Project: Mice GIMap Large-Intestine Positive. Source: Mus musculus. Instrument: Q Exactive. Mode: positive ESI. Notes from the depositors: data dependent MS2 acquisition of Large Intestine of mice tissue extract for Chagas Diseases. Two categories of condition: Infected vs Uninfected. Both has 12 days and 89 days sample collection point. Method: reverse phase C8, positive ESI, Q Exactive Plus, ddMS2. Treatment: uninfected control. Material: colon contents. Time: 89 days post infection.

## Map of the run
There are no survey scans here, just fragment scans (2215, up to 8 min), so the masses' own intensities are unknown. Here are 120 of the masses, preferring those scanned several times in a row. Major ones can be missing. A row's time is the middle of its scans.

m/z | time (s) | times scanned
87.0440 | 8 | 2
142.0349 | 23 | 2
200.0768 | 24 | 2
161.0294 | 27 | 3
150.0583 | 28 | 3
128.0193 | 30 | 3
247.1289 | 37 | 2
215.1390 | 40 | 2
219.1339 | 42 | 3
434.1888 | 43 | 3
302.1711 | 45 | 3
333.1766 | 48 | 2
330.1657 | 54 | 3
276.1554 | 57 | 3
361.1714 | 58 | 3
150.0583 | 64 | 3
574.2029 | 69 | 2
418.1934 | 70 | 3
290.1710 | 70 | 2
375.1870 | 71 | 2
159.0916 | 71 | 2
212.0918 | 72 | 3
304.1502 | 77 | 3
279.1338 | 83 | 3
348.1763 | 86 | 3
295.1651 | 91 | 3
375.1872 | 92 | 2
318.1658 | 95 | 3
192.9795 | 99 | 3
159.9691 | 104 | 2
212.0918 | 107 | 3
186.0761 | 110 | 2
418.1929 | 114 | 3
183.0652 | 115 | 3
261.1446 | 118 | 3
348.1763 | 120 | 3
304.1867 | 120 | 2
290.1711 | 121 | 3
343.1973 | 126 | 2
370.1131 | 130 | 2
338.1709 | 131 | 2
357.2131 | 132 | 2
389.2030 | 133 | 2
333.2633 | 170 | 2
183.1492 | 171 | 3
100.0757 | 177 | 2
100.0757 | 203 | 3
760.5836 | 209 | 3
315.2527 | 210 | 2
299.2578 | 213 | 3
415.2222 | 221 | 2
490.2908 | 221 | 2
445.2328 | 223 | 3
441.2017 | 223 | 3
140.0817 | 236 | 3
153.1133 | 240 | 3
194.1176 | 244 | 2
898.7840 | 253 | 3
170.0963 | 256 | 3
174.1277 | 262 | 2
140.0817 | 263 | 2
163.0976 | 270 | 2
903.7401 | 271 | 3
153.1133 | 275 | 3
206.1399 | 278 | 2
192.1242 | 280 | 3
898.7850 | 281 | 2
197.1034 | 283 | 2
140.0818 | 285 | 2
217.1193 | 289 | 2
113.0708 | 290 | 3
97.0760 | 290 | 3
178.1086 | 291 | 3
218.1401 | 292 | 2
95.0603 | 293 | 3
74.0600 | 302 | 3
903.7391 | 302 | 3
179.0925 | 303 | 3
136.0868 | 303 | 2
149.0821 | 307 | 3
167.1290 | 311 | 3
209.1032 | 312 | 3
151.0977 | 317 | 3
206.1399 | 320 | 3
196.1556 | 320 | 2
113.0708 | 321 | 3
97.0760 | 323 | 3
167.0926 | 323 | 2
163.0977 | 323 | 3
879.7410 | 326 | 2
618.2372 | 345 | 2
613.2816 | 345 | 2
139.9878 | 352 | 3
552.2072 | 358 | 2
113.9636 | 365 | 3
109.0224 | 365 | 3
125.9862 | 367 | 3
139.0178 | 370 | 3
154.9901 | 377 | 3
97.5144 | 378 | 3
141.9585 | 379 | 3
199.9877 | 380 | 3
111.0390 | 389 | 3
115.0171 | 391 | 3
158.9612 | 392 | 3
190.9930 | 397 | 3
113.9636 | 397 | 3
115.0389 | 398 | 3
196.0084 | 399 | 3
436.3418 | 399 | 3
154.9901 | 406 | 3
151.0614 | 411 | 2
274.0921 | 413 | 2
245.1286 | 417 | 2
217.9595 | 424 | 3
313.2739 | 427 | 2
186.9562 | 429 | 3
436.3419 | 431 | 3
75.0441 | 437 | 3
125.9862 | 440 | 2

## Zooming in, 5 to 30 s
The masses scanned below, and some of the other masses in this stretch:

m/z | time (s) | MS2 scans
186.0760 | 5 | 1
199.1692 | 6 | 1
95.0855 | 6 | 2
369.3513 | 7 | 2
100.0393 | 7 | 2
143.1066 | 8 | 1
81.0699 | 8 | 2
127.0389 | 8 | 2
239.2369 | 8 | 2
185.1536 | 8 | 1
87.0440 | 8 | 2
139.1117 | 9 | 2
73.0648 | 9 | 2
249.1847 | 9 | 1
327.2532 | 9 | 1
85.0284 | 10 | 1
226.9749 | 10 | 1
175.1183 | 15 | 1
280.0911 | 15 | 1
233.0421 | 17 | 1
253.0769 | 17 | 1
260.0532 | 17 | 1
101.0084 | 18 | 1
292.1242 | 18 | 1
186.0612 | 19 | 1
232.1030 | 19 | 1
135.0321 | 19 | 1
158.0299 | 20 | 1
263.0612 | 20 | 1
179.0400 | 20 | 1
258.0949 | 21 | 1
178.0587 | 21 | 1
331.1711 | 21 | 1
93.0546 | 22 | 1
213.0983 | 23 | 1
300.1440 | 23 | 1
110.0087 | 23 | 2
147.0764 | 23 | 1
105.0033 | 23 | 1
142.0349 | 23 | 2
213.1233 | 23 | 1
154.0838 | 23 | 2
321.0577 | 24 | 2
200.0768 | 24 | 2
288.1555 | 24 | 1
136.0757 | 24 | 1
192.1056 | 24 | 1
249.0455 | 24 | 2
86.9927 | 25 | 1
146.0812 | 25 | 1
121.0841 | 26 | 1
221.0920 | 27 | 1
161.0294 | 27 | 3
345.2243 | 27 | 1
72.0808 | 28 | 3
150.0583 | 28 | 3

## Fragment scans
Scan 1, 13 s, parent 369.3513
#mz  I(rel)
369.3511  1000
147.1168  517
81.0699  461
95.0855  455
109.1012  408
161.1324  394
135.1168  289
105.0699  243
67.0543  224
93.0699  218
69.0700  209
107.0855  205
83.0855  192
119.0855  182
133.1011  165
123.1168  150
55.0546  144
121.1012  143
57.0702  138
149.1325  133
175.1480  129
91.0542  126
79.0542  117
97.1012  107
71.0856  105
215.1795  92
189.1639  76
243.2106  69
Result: Composition C27H45+; not identified further. Estimated probability 1.00.
Peak assignments:
m/z 369.3511 C27H45+ precursor
m/z 243.2106 C18H27+ loss of C9H18
m/z 215.1795 C16H23+ loss of C11H22
m/z 189.1639 C14H21+ loss of C13H24
m/z 175.1480 C13H19+ loss of C14H26
m/z 161.1324 C12H17+
m/z 149.1325 C11H17+
m/z 147.1168 C11H15+
m/z 135.1168 C10H15+
m/z 133.1011 C10H13+
m/z 123.1168 C9H15+
m/z 121.1012 C9H13+
m/z 119.0855 C9H11+
m/z 109.1012 C8H13+
m/z 107.0855 C8H11+
m/z 105.0699 C8H9+
m/z 97.1012 C7H13+
m/z 95.0855 C7H11+
m/z 93.0699 C7H9+
m/z 91.0542 C7H7+
m/z 83.0855 C6H11+
m/z 81.0699 C6H9+
m/z 79.0542 C6H7+
m/z 71.0856 C5H11+
m/z 69.0700 C5H9+
m/z 67.0543 C5H7+
m/z 57.0702 C4H9+
m/z 55.0546 C4H7+

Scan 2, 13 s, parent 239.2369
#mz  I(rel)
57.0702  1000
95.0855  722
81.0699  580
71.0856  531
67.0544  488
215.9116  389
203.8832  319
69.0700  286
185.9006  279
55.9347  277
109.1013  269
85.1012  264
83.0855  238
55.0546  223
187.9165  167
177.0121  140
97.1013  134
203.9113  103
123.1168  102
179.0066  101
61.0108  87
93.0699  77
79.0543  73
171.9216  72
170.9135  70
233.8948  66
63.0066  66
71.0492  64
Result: Composition C16H31O+; not identified further. Estimated probability 0.99.
Peak assignments:
m/z 123.1168 C9H15+ loss of C7H16O
m/z 109.1013 C8H13+ loss of C8H18O
m/z 97.1013 C7H13+ loss of C9H18O
m/z 95.0855 C7H11+ loss of C9H20O
m/z 93.0699 C7H9+
m/z 85.1012 C6H13+ loss of C10H18O
m/z 83.0855 C6H11+ loss of C10H20O
m/z 81.0699 C6H9+ loss of C10H22O
m/z 79.0543 C6H7+
m/z 71.0856 C5H11+ loss of C11H20O
m/z 71.0492 C4H7O+ loss of C12H24
m/z 69.0700 C5H9+ loss of C11H22O
m/z 67.0544 C5H7+ loss of C11H24O
m/z 57.0702 C4H9+ loss of C12H22O
m/z 55.0546 C4H7+ loss of C12H24O

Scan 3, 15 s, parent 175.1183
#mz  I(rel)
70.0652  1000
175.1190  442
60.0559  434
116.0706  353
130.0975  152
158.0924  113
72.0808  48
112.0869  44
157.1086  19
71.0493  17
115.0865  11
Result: C6H14N4O2, seen as [M+H]+. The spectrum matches Arginine, N=C(N)NCCCC(N)C(=O)O (MSI level 2).
Peak assignments:
m/z 175.1190 C6H15N4O2+ precursor
m/z 158.0924 C6H12N3O2+ loss of NH3
m/z 130.0975 C5H12N3O+ loss of CH3NO
m/z 116.0706 C5H10NO2+ (piece *CCCC(N)C(=O)O)
m/z 115.0865 C5H11N2O+ loss of CH4N2O
m/z 112.0869 C5H10N3+ loss of CH5NO2
m/z 72.0808 C4H10N+ loss of C2H5N3O2
m/z 71.0493 C4H7O+ loss of C2H8N4O
m/z 70.0652 C4H8N+ loss of C2H7N3O2

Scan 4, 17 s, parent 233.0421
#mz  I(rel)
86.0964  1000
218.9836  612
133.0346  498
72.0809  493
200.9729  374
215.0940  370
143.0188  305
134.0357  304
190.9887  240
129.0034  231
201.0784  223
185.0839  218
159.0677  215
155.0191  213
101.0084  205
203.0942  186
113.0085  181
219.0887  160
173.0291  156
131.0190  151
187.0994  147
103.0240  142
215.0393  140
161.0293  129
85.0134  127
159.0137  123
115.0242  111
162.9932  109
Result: By mass alone: 72.0809 C4H10N+.

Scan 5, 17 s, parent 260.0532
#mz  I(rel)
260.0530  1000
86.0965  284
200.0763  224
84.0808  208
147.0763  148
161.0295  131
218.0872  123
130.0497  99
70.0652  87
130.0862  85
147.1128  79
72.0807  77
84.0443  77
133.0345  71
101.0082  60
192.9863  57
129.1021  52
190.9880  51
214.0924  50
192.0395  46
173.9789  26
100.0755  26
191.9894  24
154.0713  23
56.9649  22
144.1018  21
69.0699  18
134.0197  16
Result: By mass alone: 130.0497 C5H8NO3+, 100.0755 C5H10NO+, 84.0443 C4H6NO+, 72.0807 C4H10N+, 70.0652 C4H8N+, 69.0699 C5H9+. Ranked ion formulas (unconfirmed): C6H15NO8P+ 0.18.

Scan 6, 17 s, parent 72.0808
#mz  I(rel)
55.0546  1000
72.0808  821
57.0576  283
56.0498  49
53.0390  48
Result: Composition C4H10N+; not identified further. May be an in-source fragment. Estimated probability 1.00.
Peak assignments:
m/z 72.0808 C4H10N+ precursor
m/z 56.0498 C3H6N+ loss of CH4
m/z 55.0546 C4H7+ loss of NH3

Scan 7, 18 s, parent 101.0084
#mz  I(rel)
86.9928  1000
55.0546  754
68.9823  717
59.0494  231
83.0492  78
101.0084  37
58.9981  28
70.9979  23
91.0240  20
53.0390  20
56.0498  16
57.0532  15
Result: Probably not a sample metabolite as such: magnesium adduct ion, MgC2H5O3+. Estimated probability 0.97.

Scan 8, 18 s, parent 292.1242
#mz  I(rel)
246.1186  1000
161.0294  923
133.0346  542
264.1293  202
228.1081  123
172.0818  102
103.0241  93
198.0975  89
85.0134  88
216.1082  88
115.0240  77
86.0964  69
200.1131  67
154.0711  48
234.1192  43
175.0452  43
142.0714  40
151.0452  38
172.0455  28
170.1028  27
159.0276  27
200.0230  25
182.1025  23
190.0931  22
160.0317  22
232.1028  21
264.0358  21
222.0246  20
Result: Neutral losses: CO to 264.1293, CH2O2 to 246.1186, CH2O2 + H2O to 228.1081. By mass alone: 86.0964 C5H12N+.

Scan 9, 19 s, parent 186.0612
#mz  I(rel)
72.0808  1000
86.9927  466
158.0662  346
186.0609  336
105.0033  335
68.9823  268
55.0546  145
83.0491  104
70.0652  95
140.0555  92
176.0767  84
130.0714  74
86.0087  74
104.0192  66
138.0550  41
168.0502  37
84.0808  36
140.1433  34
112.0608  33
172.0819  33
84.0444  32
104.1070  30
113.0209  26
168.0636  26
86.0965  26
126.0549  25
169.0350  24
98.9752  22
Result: Neutral losses: CO to 158.0662.

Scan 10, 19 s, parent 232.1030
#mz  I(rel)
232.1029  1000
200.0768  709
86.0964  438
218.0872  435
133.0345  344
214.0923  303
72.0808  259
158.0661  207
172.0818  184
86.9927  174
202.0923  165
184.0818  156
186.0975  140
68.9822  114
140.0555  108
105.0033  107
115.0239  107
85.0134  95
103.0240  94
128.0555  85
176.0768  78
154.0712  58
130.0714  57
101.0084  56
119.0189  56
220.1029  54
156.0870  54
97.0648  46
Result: Neutral losses: H2O to 214.0923, CH2O to 202.0923, CH4O to 200.0768, C2H4O2 to 172.0818.

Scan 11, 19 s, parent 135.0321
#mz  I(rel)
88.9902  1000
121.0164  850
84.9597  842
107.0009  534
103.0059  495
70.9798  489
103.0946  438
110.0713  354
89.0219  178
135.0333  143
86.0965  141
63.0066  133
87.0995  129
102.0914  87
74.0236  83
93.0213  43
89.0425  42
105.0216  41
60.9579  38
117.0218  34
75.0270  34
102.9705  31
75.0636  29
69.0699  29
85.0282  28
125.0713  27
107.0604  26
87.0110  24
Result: Probably not a sample metabolite as such: magnesium adduct ion, MgC3H11O2S+. Estimated probability 0.71.

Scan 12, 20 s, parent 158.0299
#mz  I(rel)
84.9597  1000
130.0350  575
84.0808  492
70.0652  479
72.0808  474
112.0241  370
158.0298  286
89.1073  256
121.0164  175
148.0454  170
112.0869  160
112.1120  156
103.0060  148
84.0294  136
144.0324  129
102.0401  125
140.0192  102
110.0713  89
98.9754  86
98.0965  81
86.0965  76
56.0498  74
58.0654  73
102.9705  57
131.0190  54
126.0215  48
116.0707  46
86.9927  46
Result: Neutral losses: H2O to 140.0192, CO to 130.0350, CH2O2 to 112.0241, C2H2O3 to 84.0294.

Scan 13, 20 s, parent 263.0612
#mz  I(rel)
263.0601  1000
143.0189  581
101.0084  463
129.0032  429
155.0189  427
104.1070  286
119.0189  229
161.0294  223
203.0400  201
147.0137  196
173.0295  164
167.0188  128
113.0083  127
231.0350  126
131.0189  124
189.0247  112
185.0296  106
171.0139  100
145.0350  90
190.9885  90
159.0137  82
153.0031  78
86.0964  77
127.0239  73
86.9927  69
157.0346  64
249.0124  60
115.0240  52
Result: Neutral losses: CH4O to 231.0350, C2H4O2 to 203.0400, C5H8O4 to 131.0189, C6H10O5 to 101.0084.

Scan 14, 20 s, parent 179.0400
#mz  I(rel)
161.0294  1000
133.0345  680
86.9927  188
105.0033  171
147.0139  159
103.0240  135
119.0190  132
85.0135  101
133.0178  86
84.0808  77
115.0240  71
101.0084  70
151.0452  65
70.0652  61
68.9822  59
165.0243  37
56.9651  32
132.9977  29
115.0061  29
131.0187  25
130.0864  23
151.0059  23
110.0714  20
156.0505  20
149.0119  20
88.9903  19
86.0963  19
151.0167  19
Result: Neutral losses: H2O to 161.0294, CH4O to 147.0139, CH2O2 to 133.0345, C2H4O2 to 119.0190.

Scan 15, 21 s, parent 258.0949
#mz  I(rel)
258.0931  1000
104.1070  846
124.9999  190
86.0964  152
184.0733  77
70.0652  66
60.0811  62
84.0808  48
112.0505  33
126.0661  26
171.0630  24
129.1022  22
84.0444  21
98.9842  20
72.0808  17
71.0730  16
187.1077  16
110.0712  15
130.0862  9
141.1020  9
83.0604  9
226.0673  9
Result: By mass alone: 104.1070 C5H14NO+, 86.0964 C5H12N+, 84.0808 C5H10N+, 70.0652 C4H8N+, 60.0811 C3H10N+. Ranked ion formulas (unconfirmed): C15H16NOS+ 0.33; C9H17NNaO6+ 0.14.

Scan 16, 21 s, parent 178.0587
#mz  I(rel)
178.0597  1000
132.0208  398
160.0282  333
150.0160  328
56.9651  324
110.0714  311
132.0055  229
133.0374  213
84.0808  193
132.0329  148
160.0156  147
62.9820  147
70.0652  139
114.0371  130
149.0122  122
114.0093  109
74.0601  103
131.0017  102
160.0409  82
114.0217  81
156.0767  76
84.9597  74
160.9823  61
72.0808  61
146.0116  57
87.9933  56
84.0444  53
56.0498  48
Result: Ion formula probably C6H9N3NaO2+. This scan alone may not settle the call. Some main peaks are unassigned, so the spectrum may be mixed.

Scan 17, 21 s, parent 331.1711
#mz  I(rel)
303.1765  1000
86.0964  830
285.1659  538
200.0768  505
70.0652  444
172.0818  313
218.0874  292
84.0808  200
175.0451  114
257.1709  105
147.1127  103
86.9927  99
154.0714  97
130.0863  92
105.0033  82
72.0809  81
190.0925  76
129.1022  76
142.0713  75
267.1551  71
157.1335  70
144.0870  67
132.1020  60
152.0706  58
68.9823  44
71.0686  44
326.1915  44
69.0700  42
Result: Neutral losses: CO to 303.1765, CH2O2 to 285.1659, C2H2O3 to 257.1709. By mass alone: 147.1127 C6H15N2O2+, 132.1020 C6H14NO2+, 130.0863 C6H12NO2+, 129.1022 C6H13N2O+, 86.0964 C5H12N+, 84.0808 C5H10N+, 72.0809 C4H10N+, 70.0652 C4H8N+.

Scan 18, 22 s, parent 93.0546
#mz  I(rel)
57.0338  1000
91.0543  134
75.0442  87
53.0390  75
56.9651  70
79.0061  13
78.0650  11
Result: [M+H]+ of C3H8O3; best candidate, uncertain: Glycerol, OCC(O)CO. Estimated probability 0.57.
Candidates for C3H8O3 [M+H]+, with the chance of each:
0.57 Glycerol, OCC(O)CO
0.43 none of these
Peak assignments:
m/z 75.0442 C3H7O2+ loss of H2O
m/z 57.0338 C3H5O+ loss of 2 H2O

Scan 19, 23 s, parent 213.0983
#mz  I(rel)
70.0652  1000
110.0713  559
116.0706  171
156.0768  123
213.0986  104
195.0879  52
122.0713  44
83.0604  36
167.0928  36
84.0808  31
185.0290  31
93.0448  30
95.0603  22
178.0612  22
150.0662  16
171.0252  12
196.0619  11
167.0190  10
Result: C8H13N4O3+; most likely C8H12N4O3 as [M+H]+. No structure assigned. Estimated probability 0.86.
Candidates for C8H12N4O3 [M+H]+, with the chance of each:
0.09 Histidylglycine, NC(Cc1c[nH]cn1)C(=O)NCC(=O)O
0.07 Gly-his, NCC(=O)NC(Cc1cnc[nH]1)C(=O)O
0.84 none of these
Peak assignments:
m/z 213.0986 C8H13N4O3+ precursor
m/z 195.0879 C8H11N4O2+ loss of H2O
m/z 156.0768 C6H10N3O2+ loss of C2H3NO
m/z 122.0713 C6H8N3+ loss of C2H5NO3
m/z 116.0706 C5H10NO2+ loss of C3H3N3O
m/z 110.0713 C5H8N3+ loss of C3H5NO3
m/z 70.0652 C4H8N+ loss of C4H5N3O3

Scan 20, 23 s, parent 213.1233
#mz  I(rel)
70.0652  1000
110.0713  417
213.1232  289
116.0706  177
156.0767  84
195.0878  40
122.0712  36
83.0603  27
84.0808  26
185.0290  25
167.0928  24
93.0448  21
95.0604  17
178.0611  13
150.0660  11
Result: C10H17N2O3+; most likely C10H16N2O3 as [M+H]+. No structure assigned. Estimated probability 0.97.
Candidates for C10H16N2O3 [M+H]+, with the chance of each:
0.41 Pro-Pro, O=C(O)C1CCCN1C(=O)C1CCCN1
0.59 none of these
Peak assignments:
m/z 213.1232 C10H17N2O3+ precursor
m/z 116.0706 C5H10NO2+ loss of C5H7NO
m/z 70.0652 C4H8N+ loss of C6H9NO3

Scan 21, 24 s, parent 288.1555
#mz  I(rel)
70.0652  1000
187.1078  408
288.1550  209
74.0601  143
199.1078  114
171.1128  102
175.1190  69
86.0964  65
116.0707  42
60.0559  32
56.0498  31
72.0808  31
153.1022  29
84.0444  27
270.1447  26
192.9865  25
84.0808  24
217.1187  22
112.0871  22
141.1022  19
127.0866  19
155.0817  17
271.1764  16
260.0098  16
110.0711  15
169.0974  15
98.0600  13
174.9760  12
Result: C12H22N3O5+; most likely C12H21N3O5 as [M+H]+. No structure assigned. Estimated probability 0.98.
Peak assignments:
m/z 288.1550 C12H22N3O5+ precursor
m/z 199.1078 C9H15N2O3+ loss of C3H7NO2
m/z 187.1078 C8H15N2O3+ loss of C4H7NO2
m/z 171.1128 C8H15N2O2+ loss of C4H7NO3
m/z 116.0707 C5H10NO2+ loss of C7H12N2O3
m/z 86.0964 C5H12N+
m/z 74.0601 C3H8NO+
m/z 70.0652 C4H8N+

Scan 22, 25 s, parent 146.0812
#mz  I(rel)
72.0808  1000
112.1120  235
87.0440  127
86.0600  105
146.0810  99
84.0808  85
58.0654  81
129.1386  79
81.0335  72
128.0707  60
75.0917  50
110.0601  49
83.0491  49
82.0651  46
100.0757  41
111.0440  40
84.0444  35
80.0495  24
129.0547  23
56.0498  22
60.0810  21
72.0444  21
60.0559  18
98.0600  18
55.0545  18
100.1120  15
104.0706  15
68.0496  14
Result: C6H12NO3+; most likely C6H11NO3 as [M+H]+. No structure assigned. Estimated probability 0.92.
Peak assignments:
m/z 146.0810 C6H12NO3+ precursor
m/z 128.0707 C6H10NO2+ loss of H2O
m/z 111.0440 C6H7O2+ loss of H2O + NH3
m/z 110.0601 C6H8NO+ loss of 2 H2O
m/z 100.0757 C5H10NO+ loss of CH2O2
m/z 87.0440 C4H7O2+ loss of C2H5NO
m/z 86.0600 C4H8NO+ loss of C2H4O2
m/z 84.0808 C5H10N+ loss of CH2O3
m/z 83.0491 C5H7O+ loss of CH5NO2
m/z 82.0651 C5H8N+ loss of CH2O2 + H2O
m/z 81.0335 C5H5O+
m/z 72.0808 C4H10N+ loss of C2H2O3
m/z 58.0654 C3H8N+ loss of C3H4O3

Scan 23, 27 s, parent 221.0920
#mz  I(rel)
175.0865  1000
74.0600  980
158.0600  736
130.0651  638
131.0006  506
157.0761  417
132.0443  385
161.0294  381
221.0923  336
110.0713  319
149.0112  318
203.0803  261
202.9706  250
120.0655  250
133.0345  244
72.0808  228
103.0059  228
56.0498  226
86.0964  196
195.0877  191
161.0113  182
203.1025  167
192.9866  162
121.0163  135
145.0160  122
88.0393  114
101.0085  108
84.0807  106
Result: Composition C11H13N2O3+; not identified further. Estimated probability 0.98.
Peak assignments:
m/z 221.0923 C11H13N2O3+ precursor
m/z 175.0865 C10H11N2O+ loss of CH2O2
m/z 158.0600 C10H8NO+ loss of CH5NO2
m/z 157.0761 C10H9N2+ loss of CH2O2 + H2O
m/z 132.0443 C8H6NO+ loss of C3H7NO2
m/z 130.0651 C9H8N+ loss of C2H5NO3
m/z 88.0393 C3H6NO2+ loss of C8H7NO
m/z 84.0807 C5H10N+ loss of C6H3NO3
m/z 74.0600 C3H8NO+ loss of C8H5NO2
m/z 56.0498 C3H6N+ loss of C8H7NO3

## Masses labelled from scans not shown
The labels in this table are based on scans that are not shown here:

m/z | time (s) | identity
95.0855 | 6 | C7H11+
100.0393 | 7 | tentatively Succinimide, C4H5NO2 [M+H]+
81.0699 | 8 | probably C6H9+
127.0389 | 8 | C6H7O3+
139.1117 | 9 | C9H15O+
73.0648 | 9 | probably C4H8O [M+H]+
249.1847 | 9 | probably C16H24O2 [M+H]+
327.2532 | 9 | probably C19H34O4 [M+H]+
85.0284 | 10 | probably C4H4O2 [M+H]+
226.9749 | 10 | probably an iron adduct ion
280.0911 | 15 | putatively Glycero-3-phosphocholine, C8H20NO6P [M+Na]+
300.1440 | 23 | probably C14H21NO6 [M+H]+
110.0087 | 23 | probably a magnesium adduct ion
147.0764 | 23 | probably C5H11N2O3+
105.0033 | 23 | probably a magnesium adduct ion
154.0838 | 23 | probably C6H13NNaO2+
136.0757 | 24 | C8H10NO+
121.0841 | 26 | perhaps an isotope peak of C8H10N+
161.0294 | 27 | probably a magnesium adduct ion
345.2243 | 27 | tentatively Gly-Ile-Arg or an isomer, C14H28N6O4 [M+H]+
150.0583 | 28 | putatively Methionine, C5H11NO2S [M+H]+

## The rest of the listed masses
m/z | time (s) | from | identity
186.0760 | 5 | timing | probably [2M+NH4]+ of the molecule that gives 85.0284 (C4H4O2)
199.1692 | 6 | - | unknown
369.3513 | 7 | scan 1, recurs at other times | C27H45+ (perhaps background, or a peak's tail)
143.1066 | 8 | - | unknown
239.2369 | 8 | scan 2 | C16H31O+
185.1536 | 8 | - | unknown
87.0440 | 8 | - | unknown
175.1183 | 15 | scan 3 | putatively Arginine, C6H14N4O2 [M+H]+
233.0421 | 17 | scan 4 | unknown
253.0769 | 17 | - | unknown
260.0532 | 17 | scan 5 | unknown
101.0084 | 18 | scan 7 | probably a magnesium adduct ion
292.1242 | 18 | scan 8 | unknown
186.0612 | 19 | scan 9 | unknown
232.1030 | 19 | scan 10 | unknown
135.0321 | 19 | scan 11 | probably a magnesium adduct ion
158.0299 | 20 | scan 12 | unknown
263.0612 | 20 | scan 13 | unknown
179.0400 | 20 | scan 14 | unknown
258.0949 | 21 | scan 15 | unknown
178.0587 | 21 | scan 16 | tentatively C6H9N3NaO2+ (the spectrum may be mixed)
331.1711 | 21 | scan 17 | unknown
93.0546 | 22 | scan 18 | tentatively Glycerol, C3H8O3 [M+H]+
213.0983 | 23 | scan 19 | probably C8H12N4O3 [M+H]+
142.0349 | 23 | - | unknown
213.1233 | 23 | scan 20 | probably C10H16N2O3 [M+H]+
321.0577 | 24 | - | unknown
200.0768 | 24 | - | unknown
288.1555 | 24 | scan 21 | probably C12H21N3O5 [M+H]+
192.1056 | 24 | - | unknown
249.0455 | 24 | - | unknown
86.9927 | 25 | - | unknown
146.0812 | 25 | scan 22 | probably C6H11NO3 [M+H]+
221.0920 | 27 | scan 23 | C11H13N2O3+
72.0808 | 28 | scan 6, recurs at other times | C4H10N+ (perhaps background, or a peak's tail)

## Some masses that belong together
- At 10 s, 2 masses probably come from one molecule, C4H4O2: 85.0284 [M+H]+ and 186.0760 [2M+NH4]+.